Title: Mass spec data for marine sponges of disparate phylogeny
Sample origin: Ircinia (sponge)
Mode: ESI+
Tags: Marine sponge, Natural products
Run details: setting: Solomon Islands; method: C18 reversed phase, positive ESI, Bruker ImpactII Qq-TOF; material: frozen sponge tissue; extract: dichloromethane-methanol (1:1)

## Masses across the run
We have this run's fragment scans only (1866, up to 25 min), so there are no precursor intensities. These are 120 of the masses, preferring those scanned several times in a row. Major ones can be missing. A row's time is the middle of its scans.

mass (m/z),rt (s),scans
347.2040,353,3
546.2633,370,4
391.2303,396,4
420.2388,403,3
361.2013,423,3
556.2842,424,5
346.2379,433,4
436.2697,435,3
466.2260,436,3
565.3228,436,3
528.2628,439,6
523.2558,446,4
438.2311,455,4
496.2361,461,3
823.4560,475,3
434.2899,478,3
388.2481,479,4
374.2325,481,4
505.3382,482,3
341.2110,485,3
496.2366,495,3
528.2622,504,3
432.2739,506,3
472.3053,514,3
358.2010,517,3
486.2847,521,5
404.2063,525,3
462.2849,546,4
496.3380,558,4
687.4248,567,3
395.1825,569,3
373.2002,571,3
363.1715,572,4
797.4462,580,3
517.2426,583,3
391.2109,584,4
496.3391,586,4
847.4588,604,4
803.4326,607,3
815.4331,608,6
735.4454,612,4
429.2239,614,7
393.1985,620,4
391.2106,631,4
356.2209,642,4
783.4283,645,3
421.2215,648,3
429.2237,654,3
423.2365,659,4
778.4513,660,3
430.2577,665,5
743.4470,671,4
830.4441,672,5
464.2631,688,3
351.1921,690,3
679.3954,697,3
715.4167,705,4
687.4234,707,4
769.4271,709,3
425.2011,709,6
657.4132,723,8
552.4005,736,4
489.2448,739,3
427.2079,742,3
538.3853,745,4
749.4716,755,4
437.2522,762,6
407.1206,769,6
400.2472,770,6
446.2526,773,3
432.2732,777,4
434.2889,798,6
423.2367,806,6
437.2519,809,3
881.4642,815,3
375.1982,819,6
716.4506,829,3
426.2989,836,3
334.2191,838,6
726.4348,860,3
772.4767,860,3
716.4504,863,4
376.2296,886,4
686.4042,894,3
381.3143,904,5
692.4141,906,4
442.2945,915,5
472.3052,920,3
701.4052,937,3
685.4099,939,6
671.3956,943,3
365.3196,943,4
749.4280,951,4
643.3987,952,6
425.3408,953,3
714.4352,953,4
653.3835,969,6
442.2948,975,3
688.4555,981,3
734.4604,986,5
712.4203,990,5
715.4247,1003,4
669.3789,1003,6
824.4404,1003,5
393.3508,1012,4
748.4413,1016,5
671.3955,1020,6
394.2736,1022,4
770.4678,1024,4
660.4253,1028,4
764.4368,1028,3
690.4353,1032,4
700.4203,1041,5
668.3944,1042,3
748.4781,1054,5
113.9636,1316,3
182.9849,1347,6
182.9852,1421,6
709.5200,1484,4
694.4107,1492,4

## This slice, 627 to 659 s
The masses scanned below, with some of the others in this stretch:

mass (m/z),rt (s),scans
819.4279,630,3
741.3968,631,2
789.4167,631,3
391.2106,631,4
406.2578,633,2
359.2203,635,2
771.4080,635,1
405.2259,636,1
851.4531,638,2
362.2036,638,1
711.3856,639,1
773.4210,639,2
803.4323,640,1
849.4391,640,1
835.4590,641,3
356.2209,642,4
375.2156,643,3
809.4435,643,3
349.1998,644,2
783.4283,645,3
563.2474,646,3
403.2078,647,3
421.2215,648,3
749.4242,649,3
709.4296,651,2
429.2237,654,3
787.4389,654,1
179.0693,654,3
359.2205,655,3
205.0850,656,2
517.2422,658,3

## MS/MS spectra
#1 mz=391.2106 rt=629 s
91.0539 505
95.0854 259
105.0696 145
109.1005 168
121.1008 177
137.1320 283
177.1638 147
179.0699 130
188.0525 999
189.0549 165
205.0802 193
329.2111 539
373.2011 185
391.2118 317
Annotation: Ion C22H31O6+, likely [M+H]+ of C22H30O6; structure open.
Peak assignments: 91.0539 = C7H7+; 95.0854 = C7H11+; 105.0696 = C8H9+; 109.1005 = C8H13+; 121.1008 = C9H13+; 179.0699 = C10H11O3+; 329.2111 = C21H29O3+ (CH2O3 lost); 373.2011 = C22H29O5+ (H2O lost); 391.2118 = precursor

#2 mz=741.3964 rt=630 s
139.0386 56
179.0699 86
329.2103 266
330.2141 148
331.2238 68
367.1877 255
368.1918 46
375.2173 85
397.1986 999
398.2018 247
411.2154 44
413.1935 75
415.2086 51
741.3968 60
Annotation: Candidate ion formulas, none certain: C43H58NaO9+, score 0.10.

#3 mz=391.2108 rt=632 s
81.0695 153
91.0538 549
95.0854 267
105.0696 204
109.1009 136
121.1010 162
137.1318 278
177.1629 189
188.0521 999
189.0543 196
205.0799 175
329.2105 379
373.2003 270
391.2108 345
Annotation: Ion C22H31O6+, likely [M+H]+ of C22H30O6; structure open.
Peak assignments: 81.0695 = C6H9+; 91.0538 = C7H7+; 95.0854 = C7H11+; 105.0696 = C8H9+; 109.1009 = C8H13+; 121.1010 = C9H13+; 329.2105 = C21H29O3+ (CH2O3 lost); 373.2003 = C22H29O5+ (H2O lost); 391.2108 = precursor

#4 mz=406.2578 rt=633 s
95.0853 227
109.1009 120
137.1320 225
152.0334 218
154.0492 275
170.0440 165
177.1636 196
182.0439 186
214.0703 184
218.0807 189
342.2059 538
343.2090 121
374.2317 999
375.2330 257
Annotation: Tentative composition C23H36NO5+.
Peak assignments: 95.0853 = C7H11+; 109.1009 = C8H13+; 152.0334 = C7H6NO3+; 154.0492 = C7H8NO3+; 170.0440 = C7H8NO4+; 182.0439 = C8H8NO4+; 214.0703 = C9H12NO5+ (C14H24 lost); 218.0807 = C12H12NO3+ (C11H24O2 lost); 342.2059 = C21H28NO3+; 374.2317 = C22H32NO4+ (CH4O lost)

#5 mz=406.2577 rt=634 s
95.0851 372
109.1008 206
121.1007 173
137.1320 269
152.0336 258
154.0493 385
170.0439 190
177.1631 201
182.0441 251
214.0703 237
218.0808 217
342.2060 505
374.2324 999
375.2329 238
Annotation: Tentative composition C23H36NO5+.
Peak assignments: 95.0851 = C7H11+; 109.1008 = C8H13+; 121.1007 = C9H13+; 152.0336 = C7H6NO3+; 154.0493 = C7H8NO3+; 170.0439 = C7H8NO4+; 182.0441 = C8H8NO4+; 214.0703 = C9H12NO5+ (C14H24 lost); 218.0808 = C12H12NO3+ (C11H24O2 lost); 342.2060 = C21H28NO3+; 374.2324 = C22H32NO4+ (CH4O lost)

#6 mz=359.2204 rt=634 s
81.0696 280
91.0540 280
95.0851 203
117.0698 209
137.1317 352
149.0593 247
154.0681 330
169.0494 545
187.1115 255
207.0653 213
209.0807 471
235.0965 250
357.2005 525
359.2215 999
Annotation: Tentative composition C22H31O4+.
Peak assignments: 81.0696 = C6H9+; 91.0540 = C7H7+; 95.0851 = C7H11+; 117.0698 = C9H9+; 149.0593 = C9H9O2+; 169.0494 = C8H9O4+ (C14H22 lost); 187.1115 = C13H15O+ (C9H16O3 lost); 207.0653 = C11H11O4+ (C11H20 lost); 209.0807 = C11H13O4+ (C11H18 lost); 235.0965 = C13H15O4+ (C9H16 lost); 359.2215 = precursor
Ranked candidates for C22H30O4 [M+H]+: sorgoleone, C=CCC=CCC=CCCCCCCCC1=C(O)C(=O)C=C(OC)C1=O: 4%; COC1=CC(=O)C(O)=C(CC=C(C)CCC2=C(C)CCCC2(C)C)C1=O: 4%; Bolinaquinone, COC1=CC(=O)C(O)=C(CC2(C)CCC3(C)C(C)=CCCC3C2C)C1=O: 3%; something else: 89%

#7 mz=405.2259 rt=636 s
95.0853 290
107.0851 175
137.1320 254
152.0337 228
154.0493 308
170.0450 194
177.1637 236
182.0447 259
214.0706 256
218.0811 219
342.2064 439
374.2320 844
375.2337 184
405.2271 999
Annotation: By mass alone: 107.0851 C8H11+, 95.0853 C7H11+.

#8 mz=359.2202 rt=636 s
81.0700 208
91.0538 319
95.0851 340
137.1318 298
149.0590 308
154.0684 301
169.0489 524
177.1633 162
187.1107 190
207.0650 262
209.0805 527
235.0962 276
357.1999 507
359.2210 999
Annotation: Tentative composition C22H31O4+.
Peak assignments: 81.0700 = C6H9+; 91.0538 = C7H7+; 95.0851 = C7H11+; 149.0590 = C9H9O2+; 169.0489 = C8H9O4+ (C14H22 lost); 187.1107 = C13H15O+ (C9H16O3 lost); 207.0650 = C11H11O4+ (C11H20 lost); 209.0805 = C11H13O4+ (C11H18 lost); 235.0962 = C13H15O4+ (C9H16 lost); 359.2210 = precursor
Ranked candidates for C22H30O4 [M+H]+: Bolinaquinone, COC1=CC(=O)C(O)=C(CC2(C)CCC3(C)C(C)=CCCC3C2C)C1=O: 14%; COC1=CC(=O)C(O)=C(CC=C(C)CCC2=C(C)CCCC2(C)C)C1=O: 8%; COC1=CC(=O)C(O)=C(CC=C(C)CCC2C(C)=CCCC2(C)C)C1=O: 4%; something else: 74%

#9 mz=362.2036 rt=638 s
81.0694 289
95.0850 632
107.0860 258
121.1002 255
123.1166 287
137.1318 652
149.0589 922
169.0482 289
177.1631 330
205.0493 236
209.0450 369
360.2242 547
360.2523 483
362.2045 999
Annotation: By mass alone: 123.1166 C9H15+, 107.0860 C8H11+, 95.0850 C7H11+, 81.0694 C6H9+.

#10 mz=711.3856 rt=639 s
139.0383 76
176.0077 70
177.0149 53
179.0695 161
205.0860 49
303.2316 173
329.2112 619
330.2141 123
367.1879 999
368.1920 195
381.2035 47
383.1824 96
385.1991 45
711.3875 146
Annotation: The ion is C42H56NaO8+. Class: Prenol lipids.
Peak assignments: 139.0383 = C7H7O3+; 177.0149 = C7H6NaO4+; 179.0695 = C10H11O3+; 205.0860 = C12H13O3+; 303.2316 = C20H31O2+; 329.2112 = C21H29O3+; 711.3875 = precursor

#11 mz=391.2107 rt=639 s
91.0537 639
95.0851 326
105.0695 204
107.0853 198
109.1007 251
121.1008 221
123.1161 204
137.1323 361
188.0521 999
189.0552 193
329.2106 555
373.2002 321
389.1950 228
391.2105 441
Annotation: Ion C22H31O6+, likely [M+H]+ of C22H30O6; structure open.
Peak assignments: 91.0537 = C7H7+; 95.0851 = C7H11+; 105.0695 = C8H9+; 107.0853 = C8H11+; 109.1007 = C8H13+; 121.1008 = C9H13+; 123.1161 = C9H15+; 329.2106 = C21H29O3+ (CH2O3 lost); 373.2002 = C22H29O5+ (H2O lost); 391.2105 = precursor

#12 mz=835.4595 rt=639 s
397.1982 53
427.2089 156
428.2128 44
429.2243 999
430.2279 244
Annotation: Tentative composition C46H68NaO12+.

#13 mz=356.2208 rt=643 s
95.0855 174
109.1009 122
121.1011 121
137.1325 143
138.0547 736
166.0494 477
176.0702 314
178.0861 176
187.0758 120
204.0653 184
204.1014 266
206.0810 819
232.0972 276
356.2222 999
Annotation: The ion is C22H30NO3+.
Peak assignments: 95.0855 = C7H11+; 109.1009 = C8H13+; 121.1011 = C9H13+; 138.0547 = C7H8NO2+; 166.0494 = C8H8NO3+ (C14H22 lost); 176.0702 = C10H10NO2+ (C12H20O lost); 178.0861 = C10H12NO2+ (C12H18O lost); 187.0758 = C12H11O2+ (C10H19NO lost); 204.0653 = C11H10NO3+ (C11H20 lost); 204.1014 = C12H14NO2+ (C10H16O lost); 206.0810 = C11H12NO3+ (C11H18 lost); 232.0972 = C13H14NO3+ (C9H16 lost); 356.2222 = precursor

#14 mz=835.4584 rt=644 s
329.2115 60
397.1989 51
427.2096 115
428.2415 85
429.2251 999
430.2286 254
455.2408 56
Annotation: Tentative composition C46H68NaO12+.
Peak assignments: 329.2115 = C21H29O3+

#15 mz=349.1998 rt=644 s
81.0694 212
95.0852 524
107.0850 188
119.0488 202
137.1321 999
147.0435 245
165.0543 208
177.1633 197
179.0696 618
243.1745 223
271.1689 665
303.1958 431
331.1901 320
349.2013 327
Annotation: The ion is C20H29O5+.
Peak assignments: 81.0694 = C6H9+; 95.0852 = C7H11+; 107.0850 = C8H11+; 119.0488 = C8H7O+; 147.0435 = C9H7O2+; 165.0543 = C9H9O3+ (C11H20O2 lost); 179.0696 = C10H11O3+ (C10H18O2 lost); 243.1745 = C17H23O+ (C3H6O4 lost); 271.1689 = C18H23O2+ (C2H6O3 lost); 303.1958 = C19H27O3+ (CH2O2 lost); 331.1901 = C20H27O4+ (H2O lost); 349.2013 = precursor

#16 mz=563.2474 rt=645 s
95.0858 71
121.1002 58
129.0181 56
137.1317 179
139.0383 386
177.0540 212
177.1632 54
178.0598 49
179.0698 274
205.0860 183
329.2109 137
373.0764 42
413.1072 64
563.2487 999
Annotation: By mass alone: 95.0858 C7H11+. Candidate ion formulas, none certain: C29H39O11+, score 0.37.

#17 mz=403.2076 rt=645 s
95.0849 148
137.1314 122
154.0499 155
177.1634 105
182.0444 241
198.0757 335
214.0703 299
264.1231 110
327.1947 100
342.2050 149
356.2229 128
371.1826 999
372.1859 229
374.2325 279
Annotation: Ion C21H32NaO6+, likely [M+Na]+ of C21H32O6; structure open. Some main peaks are unassigned, so the spectrum may be mixed.

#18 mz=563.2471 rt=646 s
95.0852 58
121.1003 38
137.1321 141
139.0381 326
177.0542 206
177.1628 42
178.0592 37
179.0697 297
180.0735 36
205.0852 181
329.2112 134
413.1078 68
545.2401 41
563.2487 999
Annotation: By mass alone: 95.0852 C7H11+.

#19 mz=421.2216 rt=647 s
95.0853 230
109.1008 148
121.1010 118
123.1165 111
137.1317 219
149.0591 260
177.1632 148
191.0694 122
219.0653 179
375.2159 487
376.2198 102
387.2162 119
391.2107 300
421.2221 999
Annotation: Ion C23H33O7+, likely [M+H]+ of C23H32O7; structure open.
Peak assignments: 95.0853 = C7H11+; 109.1008 = C8H13+; 121.1010 = C9H13+; 123.1165 = C9H15+; 149.0591 = C9H9O2+; 191.0694 = C11H11O3+; 219.0653 = C12H11O4+; 375.2159 = C22H31O5+ (CH2O2 lost); 391.2107 = C22H31O6+ (CH2O lost); 421.2221 = precursor

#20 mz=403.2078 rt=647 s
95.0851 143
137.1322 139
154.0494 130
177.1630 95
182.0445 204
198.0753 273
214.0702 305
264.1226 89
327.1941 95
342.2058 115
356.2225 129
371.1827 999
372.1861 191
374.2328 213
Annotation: Ion C21H32NaO6+, likely [M+Na]+ of C21H32O6; structure open.

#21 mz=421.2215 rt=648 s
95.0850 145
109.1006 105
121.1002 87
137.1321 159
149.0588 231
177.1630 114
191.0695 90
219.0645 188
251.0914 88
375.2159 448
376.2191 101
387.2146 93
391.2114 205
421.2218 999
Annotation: Ion C23H33O7+, likely [M+H]+ of C23H32O7; structure open.
Peak assignments: 95.0850 = C7H11+; 109.1006 = C8H13+; 121.1002 = C9H13+; 149.0588 = C9H9O2+; 191.0695 = C11H11O3+; 219.0645 = C12H11O4+; 251.0914 = C13H15O5+ (C10H18O2 lost); 375.2159 = C22H31O5+ (CH2O2 lost); 391.2114 = C22H31O6+ (CH2O lost); 421.2218 = precursor

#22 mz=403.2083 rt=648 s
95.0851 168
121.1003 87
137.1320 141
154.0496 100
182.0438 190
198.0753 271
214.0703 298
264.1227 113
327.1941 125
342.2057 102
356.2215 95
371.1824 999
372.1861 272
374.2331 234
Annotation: Ion C21H32NaO6+, likely [M+Na]+ of C21H32O6; structure open.

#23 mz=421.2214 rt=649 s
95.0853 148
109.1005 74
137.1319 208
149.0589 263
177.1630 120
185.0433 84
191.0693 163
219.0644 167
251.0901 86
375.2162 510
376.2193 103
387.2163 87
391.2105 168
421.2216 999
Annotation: Ion C23H33O7+, likely [M+H]+ of C23H32O7; structure open.
Peak assignments: 95.0853 = C7H11+; 109.1005 = C8H13+; 149.0589 = C9H9O2+; 185.0433 = C8H9O5+; 191.0693 = C11H11O3+; 219.0644 = C12H11O4+; 251.0901 = C13H15O5+ (C10H18O2 lost); 375.2162 = C22H31O5+ (CH2O2 lost); 391.2105 = C22H31O6+ (CH2O lost); 421.2216 = precursor

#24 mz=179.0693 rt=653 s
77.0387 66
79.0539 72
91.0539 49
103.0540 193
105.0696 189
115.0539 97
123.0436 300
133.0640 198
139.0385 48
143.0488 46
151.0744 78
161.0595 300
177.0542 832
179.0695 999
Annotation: The ion is C10H11O3+.
Peak assignments: 77.0387 = C6H5+ (C4H6O3 lost); 79.0539 = C6H7+ (C4H4O3 lost); 91.0539 = C7H7+ (C3H4O3 lost); 103.0540 = C8H7+ (C2H4O3 lost); 105.0696 = C8H9+ (C2H2O3 lost); 115.0539 = C9H7+ (CH2O2 + H2O lost); 123.0436 = C7H7O2+ (C3H4O lost); 133.0640 = C9H9O+ (CH2O2 lost); 139.0385 = C7H7O3+ (C3H4 lost); 143.0488 = C10H7O+ (2 H2O lost); 151.0744 = C9H11O2+ (CO lost); 161.0595 = C10H9O2+ (H2O lost); 179.0695 = precursor

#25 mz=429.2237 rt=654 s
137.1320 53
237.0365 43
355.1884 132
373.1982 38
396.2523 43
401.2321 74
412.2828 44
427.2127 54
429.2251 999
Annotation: Tentative composition C23H34NaO6+.
Peak assignments: 237.0365 = C9H10NaO6+ (C14H24 lost); 429.2251 = precursor

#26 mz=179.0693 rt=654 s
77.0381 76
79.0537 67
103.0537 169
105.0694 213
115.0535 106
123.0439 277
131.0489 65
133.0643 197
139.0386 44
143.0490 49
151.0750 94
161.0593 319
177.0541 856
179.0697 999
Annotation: The ion is C10H11O3+.
Peak assignments: 77.0381 = C6H5+ (C4H6O3 lost); 79.0537 = C6H7+ (C4H4O3 lost); 103.0537 = C8H7+ (C2H4O3 lost); 105.0694 = C8H9+ (C2H2O3 lost); 115.0535 = C9H7+ (CH2O2 + H2O lost); 123.0439 = C7H7O2+ (C3H4O lost); 131.0489 = C9H7O+ (CH4O2 lost); 133.0643 = C9H9O+ (CH2O2 lost); 139.0386 = C7H7O3+ (C3H4 lost); 143.0490 = C10H7O+ (2 H2O lost); 151.0750 = C9H11O2+ (CO lost); 161.0593 = C10H9O2+ (H2O lost); 179.0697 = precursor

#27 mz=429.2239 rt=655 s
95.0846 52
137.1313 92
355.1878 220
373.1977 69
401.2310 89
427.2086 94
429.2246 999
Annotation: Tentative composition C23H34NaO6+.
Peak assignments: 95.0846 = C7H11+; 401.2310 = C22H34NaO5+ (CO lost); 429.2246 = precursor

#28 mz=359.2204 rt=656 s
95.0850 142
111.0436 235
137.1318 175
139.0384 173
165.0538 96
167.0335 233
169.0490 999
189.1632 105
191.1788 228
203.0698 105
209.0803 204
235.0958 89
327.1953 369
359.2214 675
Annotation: Ion C22H31O4+, likely [M+H]+ of C22H30O4; structure open.
Peak assignments: 95.0850 = C7H11+; 111.0436 = C6H7O2+; 139.0384 = C7H7O3+; 165.0538 = C9H9O3+ (C13H22O lost); 167.0335 = C8H7O4+ (C14H24 lost); 169.0490 = C8H9O4+ (C14H22 lost); 189.1632 = C14H21+ (C8H10O4 lost); 191.1788 = C14H23+ (C8H8O4 lost); 203.0698 = C12H11O3+ (C10H20O lost); 209.0803 = C11H13O4+ (C11H18 lost); 235.0958 = C13H15O4+ (C9H16 lost); 327.1953 = C21H27O3+ (CH4O lost); 359.2214 = precursor

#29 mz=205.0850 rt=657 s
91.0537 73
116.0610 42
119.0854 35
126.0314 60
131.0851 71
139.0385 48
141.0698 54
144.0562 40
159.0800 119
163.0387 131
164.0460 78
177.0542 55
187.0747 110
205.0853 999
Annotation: The ion is C12H13O3+.
Peak assignments: 91.0537 = C7H7+ (C5H6O3 lost); 119.0854 = C9H11+ (C3H2O3 lost); 131.0851 = C10H11+ (C2H2O3 lost); 139.0385 = C7H7O3+ (C5H6 lost); 141.0698 = C11H9+ (CH2O2 + H2O lost); 159.0800 = C11H11O+ (CH2O2 lost); 163.0387 = C9H7O3+ (C3H6 lost); 177.0542 = C10H9O3+ (C2H4 lost); 187.0747 = C12H11O2+ (H2O lost); 205.0853 = precursor

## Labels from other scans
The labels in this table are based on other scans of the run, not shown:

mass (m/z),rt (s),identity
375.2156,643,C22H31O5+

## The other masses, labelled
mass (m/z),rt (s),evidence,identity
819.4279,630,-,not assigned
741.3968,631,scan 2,not assigned
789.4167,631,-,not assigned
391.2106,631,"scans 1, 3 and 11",probably C22H30O6 [M+H]+
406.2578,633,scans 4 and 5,tentatively C23H36NO5+
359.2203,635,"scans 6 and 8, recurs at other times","tentatively C22H31O4+ (perhaps background, or a peak's tail)"
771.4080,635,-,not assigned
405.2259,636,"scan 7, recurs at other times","not assigned (perhaps background, or a peak's tail)"
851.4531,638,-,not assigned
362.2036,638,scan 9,not assigned
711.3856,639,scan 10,C42H56NaO8+
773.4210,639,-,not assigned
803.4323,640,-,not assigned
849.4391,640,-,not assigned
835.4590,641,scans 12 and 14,tentatively C46H68NaO12+
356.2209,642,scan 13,C22H30NO3+
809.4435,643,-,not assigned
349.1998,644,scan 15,C20H29O5+
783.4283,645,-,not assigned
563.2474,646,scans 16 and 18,not assigned
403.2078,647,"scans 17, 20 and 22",probably C21H32O6 [M+Na]+ (the spectrum may be mixed)
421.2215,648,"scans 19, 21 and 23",probably C23H32O7 [M+H]+
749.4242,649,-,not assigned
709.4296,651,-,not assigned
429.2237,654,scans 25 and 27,tentatively C23H34NaO6+
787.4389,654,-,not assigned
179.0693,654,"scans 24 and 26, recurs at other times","C10H11O3+ (perhaps background, or a peak's tail)"
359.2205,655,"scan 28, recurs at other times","probably C22H30O4 [M+H]+ (perhaps background, or a peak's tail)"
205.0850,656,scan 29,C12H13O3+
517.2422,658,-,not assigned